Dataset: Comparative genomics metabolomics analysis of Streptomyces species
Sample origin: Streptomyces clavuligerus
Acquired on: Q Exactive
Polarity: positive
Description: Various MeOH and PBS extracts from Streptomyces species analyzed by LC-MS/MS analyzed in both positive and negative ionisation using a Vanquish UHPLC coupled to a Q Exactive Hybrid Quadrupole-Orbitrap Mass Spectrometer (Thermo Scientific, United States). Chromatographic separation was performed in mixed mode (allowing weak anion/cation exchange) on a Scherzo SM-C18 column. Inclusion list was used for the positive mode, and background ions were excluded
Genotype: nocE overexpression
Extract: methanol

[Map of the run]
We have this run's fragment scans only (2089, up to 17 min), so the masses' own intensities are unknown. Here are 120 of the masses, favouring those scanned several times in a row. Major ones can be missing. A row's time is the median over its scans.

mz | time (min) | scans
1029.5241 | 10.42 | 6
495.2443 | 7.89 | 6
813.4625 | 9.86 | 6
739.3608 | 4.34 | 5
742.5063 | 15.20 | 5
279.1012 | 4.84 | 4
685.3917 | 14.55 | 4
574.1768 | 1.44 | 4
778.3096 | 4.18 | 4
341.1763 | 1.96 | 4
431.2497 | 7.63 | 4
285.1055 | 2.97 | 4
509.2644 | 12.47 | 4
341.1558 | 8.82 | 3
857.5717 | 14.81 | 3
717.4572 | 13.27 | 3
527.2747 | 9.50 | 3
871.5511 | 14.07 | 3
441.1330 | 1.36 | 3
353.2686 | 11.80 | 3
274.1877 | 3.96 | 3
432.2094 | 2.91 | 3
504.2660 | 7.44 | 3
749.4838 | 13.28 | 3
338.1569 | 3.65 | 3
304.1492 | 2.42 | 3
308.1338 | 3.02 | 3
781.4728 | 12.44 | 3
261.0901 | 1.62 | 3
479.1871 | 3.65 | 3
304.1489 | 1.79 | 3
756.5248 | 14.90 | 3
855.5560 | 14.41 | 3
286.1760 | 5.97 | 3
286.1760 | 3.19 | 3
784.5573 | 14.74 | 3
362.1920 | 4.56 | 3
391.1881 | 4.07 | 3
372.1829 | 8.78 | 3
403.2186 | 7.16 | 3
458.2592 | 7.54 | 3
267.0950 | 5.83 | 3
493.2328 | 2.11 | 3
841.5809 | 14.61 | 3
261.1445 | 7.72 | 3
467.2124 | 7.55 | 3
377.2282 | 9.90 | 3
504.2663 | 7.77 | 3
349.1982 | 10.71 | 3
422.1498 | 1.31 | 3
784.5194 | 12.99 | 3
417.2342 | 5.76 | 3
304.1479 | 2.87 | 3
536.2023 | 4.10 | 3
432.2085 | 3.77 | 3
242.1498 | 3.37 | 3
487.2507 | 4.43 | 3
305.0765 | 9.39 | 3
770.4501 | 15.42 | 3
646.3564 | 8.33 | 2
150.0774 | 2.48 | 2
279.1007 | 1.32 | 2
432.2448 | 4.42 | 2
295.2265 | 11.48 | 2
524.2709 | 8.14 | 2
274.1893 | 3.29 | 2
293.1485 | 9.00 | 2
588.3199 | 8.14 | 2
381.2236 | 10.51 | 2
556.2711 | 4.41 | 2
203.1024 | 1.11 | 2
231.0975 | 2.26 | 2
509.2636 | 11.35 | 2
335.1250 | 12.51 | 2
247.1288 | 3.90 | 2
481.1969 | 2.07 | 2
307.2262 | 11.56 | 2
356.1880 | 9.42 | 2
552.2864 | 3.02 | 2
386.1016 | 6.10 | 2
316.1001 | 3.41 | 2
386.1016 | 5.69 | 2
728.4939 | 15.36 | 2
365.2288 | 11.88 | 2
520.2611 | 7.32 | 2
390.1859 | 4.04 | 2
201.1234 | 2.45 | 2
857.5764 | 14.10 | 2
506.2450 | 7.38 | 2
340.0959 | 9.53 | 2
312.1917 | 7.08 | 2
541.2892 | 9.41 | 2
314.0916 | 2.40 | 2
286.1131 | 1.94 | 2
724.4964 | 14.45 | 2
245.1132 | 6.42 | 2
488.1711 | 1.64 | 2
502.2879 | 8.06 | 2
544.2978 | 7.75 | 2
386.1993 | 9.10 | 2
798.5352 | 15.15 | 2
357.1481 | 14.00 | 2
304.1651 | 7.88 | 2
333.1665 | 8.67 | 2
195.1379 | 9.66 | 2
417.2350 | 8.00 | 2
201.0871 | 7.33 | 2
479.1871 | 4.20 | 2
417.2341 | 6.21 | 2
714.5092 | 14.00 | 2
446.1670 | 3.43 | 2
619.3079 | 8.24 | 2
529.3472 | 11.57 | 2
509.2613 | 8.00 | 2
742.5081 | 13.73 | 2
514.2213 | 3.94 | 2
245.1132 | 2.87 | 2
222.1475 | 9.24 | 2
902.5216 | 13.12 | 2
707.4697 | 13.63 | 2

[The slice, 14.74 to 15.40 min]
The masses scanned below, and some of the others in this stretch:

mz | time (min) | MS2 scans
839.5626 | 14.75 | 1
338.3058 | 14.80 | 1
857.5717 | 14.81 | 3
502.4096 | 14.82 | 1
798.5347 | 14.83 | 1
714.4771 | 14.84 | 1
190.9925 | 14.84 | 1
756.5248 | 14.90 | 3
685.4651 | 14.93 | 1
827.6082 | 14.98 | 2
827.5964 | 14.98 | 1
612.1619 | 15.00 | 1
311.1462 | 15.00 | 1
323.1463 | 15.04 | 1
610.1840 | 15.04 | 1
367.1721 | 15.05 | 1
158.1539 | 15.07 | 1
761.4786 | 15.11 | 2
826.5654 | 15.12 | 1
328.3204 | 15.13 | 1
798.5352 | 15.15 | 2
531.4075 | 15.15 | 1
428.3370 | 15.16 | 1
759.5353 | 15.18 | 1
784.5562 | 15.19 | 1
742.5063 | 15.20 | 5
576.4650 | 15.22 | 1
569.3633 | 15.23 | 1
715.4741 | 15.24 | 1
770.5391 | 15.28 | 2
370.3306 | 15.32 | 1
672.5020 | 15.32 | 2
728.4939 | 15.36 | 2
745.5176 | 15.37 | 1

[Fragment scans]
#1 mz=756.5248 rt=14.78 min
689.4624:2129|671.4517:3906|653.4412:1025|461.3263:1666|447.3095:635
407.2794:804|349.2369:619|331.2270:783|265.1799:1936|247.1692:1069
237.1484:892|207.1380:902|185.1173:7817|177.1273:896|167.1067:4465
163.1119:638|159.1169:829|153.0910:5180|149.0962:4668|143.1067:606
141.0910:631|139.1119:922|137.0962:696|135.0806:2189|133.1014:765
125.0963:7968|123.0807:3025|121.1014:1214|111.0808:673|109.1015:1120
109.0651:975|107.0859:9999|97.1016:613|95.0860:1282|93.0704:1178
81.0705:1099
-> C41H74NO11+; most likely C41H70O11 as [M+NH4]+. No structure assigned. (p = 1.00).
Chance of each structure for C41H70O11 [M+NH4]+: COC1CC(CC2CCC(C)C(C(C)C(=O)O)O2)OC2(OC(C)(C3CCC(C)(C4OC(C5OC(CO)(OC)C(C)CC5C)CC4C)O3)CC2C)C1C: 8%; COCC1(O)OC(C2CC(C)C(C3(C)CCC(C4(C)CC(C)C5(OC(CC6CCC(C)C(C(C)C(=O)O)O6)CC(OC)C5C)O4)O3)O2)C(C)CC1C: 4%; COC(=O)C(C)C1OC(CC2CC(OC)C(C)C3(O2)OC(C)(C2CCC(C)(C4OC(C5OC(O)(CO)C(C)CC5C)CC4C)O2)CC3C)CCC1C (in silico): 4%; COC1CC(CC(O)CCC(C)C=C(C)C(=O)O)OC2(OC(C)(C3CCC(C)(C4OC(C5OC(OC)(OC)C(C)CC5C)CC4C)O3)CC2C)C1C: 4%; something else: 80%
Annotated peaks: 81.0705 C6H9+; 93.0704 C7H9+; 95.0860 C7H11+; 97.1016 C7H13+; 107.0859 C8H11+; 109.0651 C7H9O+; 109.1015 C8H13+; 111.0808 C7H11O+; 121.1014 C9H13+; 123.0807 C8H11O+; 125.0963 C8H13O+; 133.1014 C10H13+; 135.0806 C9H11O+; 137.0962 C9H13O+; 139.1119 C9H15O+; 141.0910 C8H13O2+; 143.1067 C8H15O2+; 149.0962 C10H13O+; 153.0910 C9H13O2+; 159.1169 C12H15+; 163.1119 C11H15O+; 167.1067 C10H15O2+; 177.1273 C12H17O+; 185.1173 C10H17O3+; 207.1380 C13H19O2+; 237.1484 C14H21O3+; 247.1692 C16H23O2+; 265.1799 C16H25O3+; 331.2270 C21H31O3+; 349.2369 C21H33O4+; 407.2794 C24H39O5+; 461.3263 C28H45O5+; 653.4412 C40H61O7+; 671.4517 C40H63O8+; 689.4624 C40H65O9+

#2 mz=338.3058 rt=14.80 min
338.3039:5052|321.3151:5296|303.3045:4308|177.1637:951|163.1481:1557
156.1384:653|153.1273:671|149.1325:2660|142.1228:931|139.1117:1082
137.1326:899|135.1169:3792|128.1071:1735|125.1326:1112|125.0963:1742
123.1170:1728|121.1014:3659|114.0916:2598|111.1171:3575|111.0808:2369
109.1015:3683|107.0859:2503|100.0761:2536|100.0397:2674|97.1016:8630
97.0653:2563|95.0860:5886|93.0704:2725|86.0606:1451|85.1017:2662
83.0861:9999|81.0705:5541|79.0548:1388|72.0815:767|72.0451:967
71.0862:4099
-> Level 3: related to FA 18:1 amide, with +C3H4O (+56.0262 Da). 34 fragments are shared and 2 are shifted. So [M+H]+ of C21H39NO2. The formula is firmer than the structure.
Annotated peaks: 71.0862 C5H11+; 72.0451 C3H6NO+; 72.0815 C4H10N+; 79.0548 C6H7+; 81.0705 C6H9+; 83.0861 C6H11+; 85.1017 C6H13+; 86.0606 C4H8NO+; 93.0704 C7H9+; 95.0860 C7H11+; 97.0653 C6H9O+; 97.1016 C7H13+; 100.0761 C5H10NO+; 107.0859 C8H11+; 109.1015 C8H13+; 111.0808 C7H11O+; 111.1171 C8H15+; 114.0916 C6H12NO+; 121.1014 C9H13+; 123.1170 C9H15+; 125.0963 C8H13O+; 125.1326 C9H17+; 128.1071 C7H14NO+; 135.1169 C10H15+; 137.1326 C10H17+; 139.1117 C9H15O+; 142.1228 C8H16NO+; 149.1325 C11H17+; 153.1273 C10H17O+; 156.1384 C9H18NO+; 163.1481 C12H19+; 177.1637 C13H21+; 338.3039 C21H40NO2+ precursor

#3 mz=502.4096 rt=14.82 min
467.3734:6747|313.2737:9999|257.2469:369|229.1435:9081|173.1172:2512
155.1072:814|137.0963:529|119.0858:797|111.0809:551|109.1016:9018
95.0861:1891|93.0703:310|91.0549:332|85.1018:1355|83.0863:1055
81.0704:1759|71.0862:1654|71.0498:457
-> Ion formula probably C28H56NO6+.
Annotated peaks: 71.0498 C4H7O+; 71.0862 C5H11+; 81.0704 C6H9+; 83.0863 C6H11+; 85.1018 C6H13+; 95.0861 C7H11+; 109.1016 C8H13+; 111.0809 C7H11O+; 119.0858 C9H11+; 137.0963 C9H13O+; 155.1072 C9H15O2+; 173.1172 C9H17O3+; 229.1435 C12H21O4+; 313.2737 C19H37O3+; 467.3734 C28H51O5+ (H2O + NH3 lost)

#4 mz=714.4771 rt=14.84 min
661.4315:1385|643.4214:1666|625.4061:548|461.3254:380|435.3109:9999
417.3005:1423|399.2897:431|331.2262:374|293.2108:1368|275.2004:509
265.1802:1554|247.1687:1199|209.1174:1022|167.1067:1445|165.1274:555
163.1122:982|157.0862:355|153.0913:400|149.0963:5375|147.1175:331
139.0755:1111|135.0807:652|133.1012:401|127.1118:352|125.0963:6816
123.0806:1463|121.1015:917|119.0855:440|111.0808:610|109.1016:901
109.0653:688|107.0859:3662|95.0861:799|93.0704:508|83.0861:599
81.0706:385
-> C38H68NO11+; most likely C38H64O11 as [M+NH4]+. No structure assigned. (p = 1.00).
Annotated peaks: 83.0861 C6H11+; 93.0704 C7H9+; 95.0861 C7H11+; 107.0859 C8H11+; 109.0653 C7H9O+; 109.1016 C8H13+; 111.0808 C7H11O+; 119.0855 C9H11+; 121.1015 C9H13+; 123.0806 C8H11O+; 125.0963 C8H13O+; 133.1012 C10H13+; 135.0807 C9H11O+; 139.0755 C8H11O2+; 149.0963 C10H13O+; 163.1122 C11H15O+; 165.1274 C11H17O+; 167.1067 C10H15O2+; 209.1174 C12H17O3+; 265.1802 C16H25O3+; 275.2004 C18H27O2+; 293.2108 C18H29O3+; 417.3005 C26H41O4+; 435.3109 C26H43O5+; 643.4214 C38H59O8+; 661.4315 C38H61O9+ (2 H2O + NH3 lost)

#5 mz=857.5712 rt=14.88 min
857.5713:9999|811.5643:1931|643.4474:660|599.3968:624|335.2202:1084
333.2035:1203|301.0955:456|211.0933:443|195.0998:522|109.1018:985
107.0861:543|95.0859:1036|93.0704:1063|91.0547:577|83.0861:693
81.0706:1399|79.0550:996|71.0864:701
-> Low-mass fragments fit 109.1018 C8H13+, 107.0861 C8H11+, 95.0859 C7H11+, 93.0704 C7H9+, 91.0547 C7H7+, 83.0861 C6H11+, 81.0706 C6H9+.

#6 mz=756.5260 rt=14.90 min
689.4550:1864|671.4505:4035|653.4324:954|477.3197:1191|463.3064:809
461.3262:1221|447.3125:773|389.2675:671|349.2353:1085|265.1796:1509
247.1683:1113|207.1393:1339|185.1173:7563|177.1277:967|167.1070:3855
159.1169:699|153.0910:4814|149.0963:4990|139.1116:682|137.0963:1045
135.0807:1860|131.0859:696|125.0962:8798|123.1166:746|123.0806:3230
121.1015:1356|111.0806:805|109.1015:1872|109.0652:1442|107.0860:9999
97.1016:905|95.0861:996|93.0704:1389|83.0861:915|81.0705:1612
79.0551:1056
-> C41H74NO11+; most likely C41H70O11 as [M+NH4]+. No structure assigned. (p = 0.99).
Chance of each structure for C41H70O11 [M+NH4]+: COC1CC(CC2CCC(C)C(C(C)C(=O)O)O2)OC2(OC(C)(C3CCC(C)(C4OC(C5OC(CO)(OC)C(C)CC5C)CC4C)O3)CC2C)C1C: 8%; COCC1(O)OC(C2CC(C)C(C3(C)CCC(C4(C)CC(C)C5(OC(CC6CCC(C)C(C(C)C(=O)O)O6)CC(OC)C5C)O4)O3)O2)C(C)CC1C: 4%; COC(=O)C(C)C1OC(CC2CC(OC)C(C)C3(O2)OC(C)(C2CCC(C)(C4OC(C5OC(O)(CO)C(C)CC5C)CC4C)O2)CC3C)CCC1C (in silico): 4%; COC1CC(CC(O)CCC(C)C=C(C)C(=O)O)OC2(OC(C)(C3CCC(C)(C4OC(C5OC(OC)(OC)C(C)CC5C)CC4C)O3)CC2C)C1C: 4%; something else: 80%
Annotated peaks: 79.0551 C6H7+; 81.0705 C6H9+; 83.0861 C6H11+; 93.0704 C7H9+; 95.0861 C7H11+; 97.1016 C7H13+; 107.0860 C8H11+; 109.0652 C7H9O+; 109.1015 C8H13+; 111.0806 C7H11O+; 121.1015 C9H13+; 123.0806 C8H11O+; 123.1166 C9H15+; 125.0962 C8H13O+; 131.0859 C10H11+; 135.0807 C9H11O+; 137.0963 C9H13O+; 139.1116 C9H15O+; 149.0963 C10H13O+; 153.0910 C9H13O2+; 159.1169 C12H15+; 167.1070 C10H15O2+; 177.1277 C12H17O+; 185.1173 C10H17O3+; 207.1393 C13H19O2+; 265.1796 C16H25O3+; 447.3125 C27H43O5+; 461.3262 C28H45O5+; 463.3064 C27H43O6+

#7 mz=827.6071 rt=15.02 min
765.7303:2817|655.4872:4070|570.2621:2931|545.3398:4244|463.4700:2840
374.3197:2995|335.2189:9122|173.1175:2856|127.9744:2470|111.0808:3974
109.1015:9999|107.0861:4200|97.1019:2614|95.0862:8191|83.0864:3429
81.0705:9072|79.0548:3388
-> Low-mass fragments fit 173.1175 C9H17O3+, 111.0808 C7H11O+, 109.1015 C8H13+, 107.0861 C8H11+, 97.1019 C7H13+, 95.0862 C7H11+, 81.0705 C6H9+, 79.0548 C6H7+.

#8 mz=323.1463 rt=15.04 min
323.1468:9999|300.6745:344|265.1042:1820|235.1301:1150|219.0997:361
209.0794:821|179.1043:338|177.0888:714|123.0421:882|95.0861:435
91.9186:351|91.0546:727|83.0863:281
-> C15H24NaO6+; most likely C15H24O6 as [M+Na]+. No structure assigned. (p = 0.94).
Annotated peaks: 83.0863 C6H11+; 91.0546 C7H7+; 95.0861 C7H11+; 123.0421 C5H8NaO2+; 177.0888 C9H14NaO2+; 179.1043 C9H16NaO2+; 209.0794 C9H14NaO4+; 219.0997 C11H16NaO3+; 235.1301 C12H20NaO3+ (C3H4O3 lost); 265.1042 C12H18NaO5+ (C3H6O lost); 323.1468 C15H24NaO6+ precursor

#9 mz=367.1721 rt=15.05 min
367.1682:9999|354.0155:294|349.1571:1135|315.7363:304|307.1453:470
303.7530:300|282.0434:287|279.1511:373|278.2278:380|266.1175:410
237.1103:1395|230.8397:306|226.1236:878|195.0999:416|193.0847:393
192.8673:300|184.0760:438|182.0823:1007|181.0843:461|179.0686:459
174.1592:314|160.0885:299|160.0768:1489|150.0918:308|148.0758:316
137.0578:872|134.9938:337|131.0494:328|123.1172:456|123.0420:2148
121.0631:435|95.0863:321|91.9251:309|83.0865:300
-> Low-mass fragments fit 150.0918 C9H12NO+, 123.1172 C9H15+, 95.0863 C7H11+.

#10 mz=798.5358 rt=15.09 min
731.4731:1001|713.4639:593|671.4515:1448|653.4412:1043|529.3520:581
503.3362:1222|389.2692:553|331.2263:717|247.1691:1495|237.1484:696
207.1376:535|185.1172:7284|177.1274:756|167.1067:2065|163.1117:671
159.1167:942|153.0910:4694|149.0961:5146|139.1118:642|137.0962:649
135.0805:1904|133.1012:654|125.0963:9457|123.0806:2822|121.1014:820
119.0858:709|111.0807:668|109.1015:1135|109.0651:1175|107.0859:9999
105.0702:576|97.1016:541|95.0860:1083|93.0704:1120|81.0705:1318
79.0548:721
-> Tentatively COC(=O)C(C)C1OC(CC2CC(OC)C(C)C3(O2)OC(C)(C2CCC(C)(C4OC(C5OC(O)(COC(C)=O)C(C)CC5C)CC4C)O2)CC3C)CCC1C or a related isomer (C43H72O12, [M+NH4]+). (p = 0.52).
Chance of each structure for C43H72O12 [M+NH4]+: COC(=O)C(C)C1OC(CC2CC(OC)C(C)C3(O2)OC(C)(C2CCC(C)(C4OC(C5OC(O)(COC(C)=O)C(C)CC5C)CC4C)O2)CC3C)CCC1C: 27%; COC1CC(CC2CCC(C)C(C(C)C(=O)O)O2)OC2(OC(C)(C3CCC(C)(C4OC(C5OC(COC(C)=O)(OC)C(C)CC5C)CC4C)O3)CC2C)C1C (in silico): 3%; something else: 70%
Annotated peaks: 79.0548 C6H7+; 81.0705 C6H9+; 93.0704 C7H9+; 95.0860 C7H11+; 97.1016 C7H13+; 105.0702 C8H9+; 107.0859 C8H11+; 109.0651 C7H9O+; 109.1015 C8H13+; 111.0807 C7H11O+; 119.0858 C9H11+; 121.1014 C9H13+; 123.0806 C8H11O+; 125.0963 C8H13O+; 133.1012 C10H13+; 135.0805 C9H11O+; 137.0962 C9H13O+; 139.1118 C9H15O+; 149.0961 C10H13O+; 153.0910 C9H13O2+; 159.1167 C12H15+; 163.1117 C11H15O+; 167.1067 C10H15O2+; 177.1274 C12H17O+; 185.1172 C10H17O3+; 207.1376 C13H19O2+; 237.1484 C14H21O3+; 247.1691 C16H23O2+; 331.2263 C21H31O3+; 389.2692 C24H37O4+; 503.3362 C30H47O6+; 653.4412 C40H61O7+; 671.4515 C40H63O8+; 713.4639 C42H65O9+; 731.4731 C42H67O10+

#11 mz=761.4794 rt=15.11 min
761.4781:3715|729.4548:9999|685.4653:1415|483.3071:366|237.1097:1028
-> Tentatively COC1CC(CC2CCC(C)C(C(C)C(=O)O)O2)OC2(OC(C)(C3CCC(C)(C4OC(C5OC(CO)(OC)C(C)CC5C)CC4C)O3)CC2C)C1C or a related isomer (C41H70O11, [M+Na]+). (p = 0.51).
Chance of each structure for C41H70O11 [M+Na]+: COC1CC(CC2CCC(C)C(C(C)C(=O)O)O2)OC2(OC(C)(C3CCC(C)(C4OC(C5OC(CO)(OC)C(C)CC5C)CC4C)O3)CC2C)C1C: 9%; COC1CC(CC2CCC(C)C(C(C)C(=O)O)O2)OC2(OC(C)(C3CCC(C)(C4OC(C5OC(OC)(OC)C(C)CC5C)CC4C)O3)CC2C)C1C (in silico): 4%; something else: 87%
Annotated peaks: 237.1097 C11H18NaO4+; 685.4653 C39H66NaO8+ (C2H4O3 lost); 729.4548 C40H66NaO10+ (CH4O lost); 761.4781 C41H70NaO11+ precursor

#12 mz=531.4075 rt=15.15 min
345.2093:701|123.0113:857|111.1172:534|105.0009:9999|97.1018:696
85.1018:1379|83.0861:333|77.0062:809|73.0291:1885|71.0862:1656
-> Level 3: C30H58O5S | [M+H]+ | CCCCCCCCCCCCOC(=O)CCSCCC(=O)OCCCCCCC(O)CCCCC or isomer Chain, branch and double-bond positions are not determined. (Carboxylic acids and derivatives).
Annotated peaks: 71.0862 C5H11+; 73.0291 C3H5O2+; 77.0062 C2H5OS+; 83.0861 C6H11+; 85.1018 C6H13+; 97.1018 C7H13+; 105.0009 C3H5O2S+; 111.1172 C8H15+; 123.0113 C3H7O3S+; 345.2093 C18H33O4S+

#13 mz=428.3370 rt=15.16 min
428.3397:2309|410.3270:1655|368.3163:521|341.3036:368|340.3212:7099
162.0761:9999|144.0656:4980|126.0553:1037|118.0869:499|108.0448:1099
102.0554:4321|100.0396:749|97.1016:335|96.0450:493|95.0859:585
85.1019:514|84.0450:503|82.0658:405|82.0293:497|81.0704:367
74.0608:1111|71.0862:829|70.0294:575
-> The ion is C24H46NO5+. (p = 1.00).
Annotated peaks: 70.0294 C3H4NO+; 71.0862 C5H11+; 74.0608 C3H8NO+; 82.0293 C4H4NO+; 82.0658 C5H8N+; 84.0450 C4H6NO+; 85.1019 C6H13+; 95.0859 C7H11+; 96.0450 C5H6NO+; 100.0396 C4H6NO2+; 102.0554 C4H8NO2+; 108.0448 C6H6NO+; 118.0869 C5H12NO2+; 126.0553 C6H8NO2+; 144.0656 C6H10NO3+; 162.0761 C6H12NO4+; 340.3212 C21H42NO2+ (C3H4O3 lost); 368.3163 C22H42NO3+ (C2H4O2 lost); 410.3270 C24H44NO4+ (H2O lost); 428.3397 C24H46NO5+ precursor

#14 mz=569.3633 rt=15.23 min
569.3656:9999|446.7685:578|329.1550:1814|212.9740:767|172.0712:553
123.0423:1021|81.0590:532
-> Elutes with scan 12, and together they fit one molecule, C30H58O5S, as [M+H]+ there and [M+K]+ here. The ion is then C30H58KO5S+.

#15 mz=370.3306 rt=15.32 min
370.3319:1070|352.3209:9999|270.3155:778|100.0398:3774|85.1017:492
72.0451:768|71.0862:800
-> Likely 4-(octadecylamino)-4-oxobutanoic acid, CCCCCCCCCCCCCCCCCCNC(=O)CCC(=O)O or a close isomer (C22H43NO3, [M+H]+). (p = 0.72). Likely class: Fatty Acyls.
Annotated peaks: 71.0862 C5H11+; 72.0451 C3H6NO+; 85.1017 C6H13+; 100.0398 C4H6NO2+; 270.3155 C18H40N+; 352.3209 C22H42NO2+ (H2O lost); 370.3319 C22H44NO3+ precursor

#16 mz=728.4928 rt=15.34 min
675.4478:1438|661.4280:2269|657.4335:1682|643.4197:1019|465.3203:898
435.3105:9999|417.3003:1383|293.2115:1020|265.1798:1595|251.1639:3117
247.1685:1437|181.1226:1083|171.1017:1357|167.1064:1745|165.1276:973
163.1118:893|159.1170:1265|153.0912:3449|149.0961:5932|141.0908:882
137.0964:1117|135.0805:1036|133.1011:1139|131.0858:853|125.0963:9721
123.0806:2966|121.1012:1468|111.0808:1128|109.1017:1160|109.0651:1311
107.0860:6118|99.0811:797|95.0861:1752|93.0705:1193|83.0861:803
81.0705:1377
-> C39H70NO11+; most likely C39H66O11 as [M+NH4]+. No structure assigned. (p = 0.97).
Chance of each structure for C39H66O11 [M+NH4]+: O-Demethylabierixin, CC(=CC(C)C(=O)O)CCC(O)CC1CC(O)C(C)C2(O1)OC(C)(C1CCC(C)(C3OC(C4OC(O)(CO)C(C)CC4C)CC3C)O1)CC2C: 7%; CC1CC(C)C(O)(CO)OC1C1CC(C)C(C2(C)CCC(C3(C)CC(C)C4(OC(CC5CCC(C)C(C(C)C(=O)O)O5)CC(O)C4C)O3)O2)O1 (in silico): 4%; C=CCOC(=O)C(C)C(OC)C(C)C1OC2(CCC(C)(C3CCC(CC)(C4OC(C5OC(O)(CO)C(C)CC5C)CC4C)O3)O2)CC(O)C1C: 3%; something else: 86%
Annotated peaks: 81.0705 C6H9+; 83.0861 C6H11+; 93.0705 C7H9+; 95.0861 C7H11+; 99.0811 C6H11O+; 107.0860 C8H11+; 109.0651 C7H9O+; 109.1017 C8H13+; 111.0808 C7H11O+; 121.1012 C9H13+; 123.0806 C8H11O+; 125.0963 C8H13O+; 131.0858 C10H11+; 133.1011 C10H13+; 135.0805 C9H11O+; 137.0964 C9H13O+; 141.0908 C8H13O2+; 149.0961 C10H13O+; 153.0912 C9H13O2+; 159.1170 C12H15+; 163.1118 C11H15O+; 165.1276 C11H17O+; 167.1064 C10H15O2+; 171.1017 C9H15O3+; 181.1226 C11H17O2+; 251.1639 C15H23O3+; 265.1798 C16H25O3+; 293.2115 C18H29O3+; 417.3003 C26H41O4+; 435.3105 C26H43O5+; 465.3203 C27H45O6+; 643.4197 C38H59O8+; 675.4478 C39H63O9+ (2 H2O + NH3 lost)

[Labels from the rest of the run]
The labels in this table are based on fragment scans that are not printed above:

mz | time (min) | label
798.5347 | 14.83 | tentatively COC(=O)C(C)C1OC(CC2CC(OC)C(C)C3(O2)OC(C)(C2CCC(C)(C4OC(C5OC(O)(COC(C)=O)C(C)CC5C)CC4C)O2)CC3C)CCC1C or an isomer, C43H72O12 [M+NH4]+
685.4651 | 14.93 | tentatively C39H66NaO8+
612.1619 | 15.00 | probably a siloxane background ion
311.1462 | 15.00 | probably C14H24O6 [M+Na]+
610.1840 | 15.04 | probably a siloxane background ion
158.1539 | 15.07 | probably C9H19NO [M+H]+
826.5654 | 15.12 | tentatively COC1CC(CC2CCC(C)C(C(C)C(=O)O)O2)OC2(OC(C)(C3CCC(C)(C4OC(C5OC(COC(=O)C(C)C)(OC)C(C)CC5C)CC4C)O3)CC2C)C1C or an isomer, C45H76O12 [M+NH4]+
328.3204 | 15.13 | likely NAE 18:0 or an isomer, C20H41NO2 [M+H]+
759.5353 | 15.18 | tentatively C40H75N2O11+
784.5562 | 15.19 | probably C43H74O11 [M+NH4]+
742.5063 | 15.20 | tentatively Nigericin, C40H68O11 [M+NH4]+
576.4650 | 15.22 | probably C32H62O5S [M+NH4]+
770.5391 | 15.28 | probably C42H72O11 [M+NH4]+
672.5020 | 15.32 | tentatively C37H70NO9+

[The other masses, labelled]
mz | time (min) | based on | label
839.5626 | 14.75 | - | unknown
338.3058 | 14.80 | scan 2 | probably C21H39NO2 [M+H]+
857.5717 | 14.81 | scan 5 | unknown
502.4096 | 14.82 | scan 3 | tentatively C28H56NO6+
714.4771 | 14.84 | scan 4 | probably C38H64O11 [M+NH4]+
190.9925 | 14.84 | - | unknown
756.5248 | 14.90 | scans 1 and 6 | probably C41H70O11 [M+NH4]+
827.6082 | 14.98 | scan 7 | unknown
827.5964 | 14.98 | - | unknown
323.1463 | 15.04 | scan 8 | probably C15H24O6 [M+Na]+
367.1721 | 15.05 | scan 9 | unknown
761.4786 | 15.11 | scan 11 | tentatively COC1CC(CC2CCC(C)C(C(C)C(=O)O)O2)OC2(OC(C)(C3CCC(C)(C4OC(C5OC(CO)(OC)C(C)CC5C)CC4C)O3)CC2C)C1C or an isomer, C41H70O11 [M+Na]+
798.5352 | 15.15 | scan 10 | tentatively COC(=O)C(C)C1OC(CC2CC(OC)C(C)C3(O2)OC(C)(C2CCC(C)(C4OC(C5OC(O)(COC(C)=O)C(C)CC5C)CC4C)O2)CC3C)CCC1C or an isomer, C43H72O12 [M+NH4]+
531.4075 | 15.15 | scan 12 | tentatively CCCCCCCCCCCCOC(=O)CCSCCC(=O)OCCCCCCC(O)CCCCC or an isomer, C30H58O5S [M+H]+, usually a lab contaminant
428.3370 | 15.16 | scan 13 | C24H46NO5+
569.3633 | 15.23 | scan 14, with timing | probably [M+K]+ of the molecule that gives 531.4075 (tentatively CCCCCCCCCCCCOC(=O)CCSCCC(=O)OCCCCCCC(O)CCCCC or an isomer), usually a lab contaminant
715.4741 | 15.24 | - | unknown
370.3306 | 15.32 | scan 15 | likely 4-(octadecylamino)-4-oxobutanoic acid or an isomer, C22H43NO3 [M+H]+, usually a lab contaminant
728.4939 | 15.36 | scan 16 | probably C39H66O11 [M+NH4]+
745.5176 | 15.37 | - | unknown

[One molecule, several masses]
- At 15.15 min, 2 masses probably come from one molecule, tentatively CCCCCCCCCCCCOC(=O)CCSCCC(=O)OCCCCCCC(O)CCCCC or an isomer (C30H58O5S), usually a lab contaminant: 531.4075 [M+H]+ and 569.3633 [M+K]+.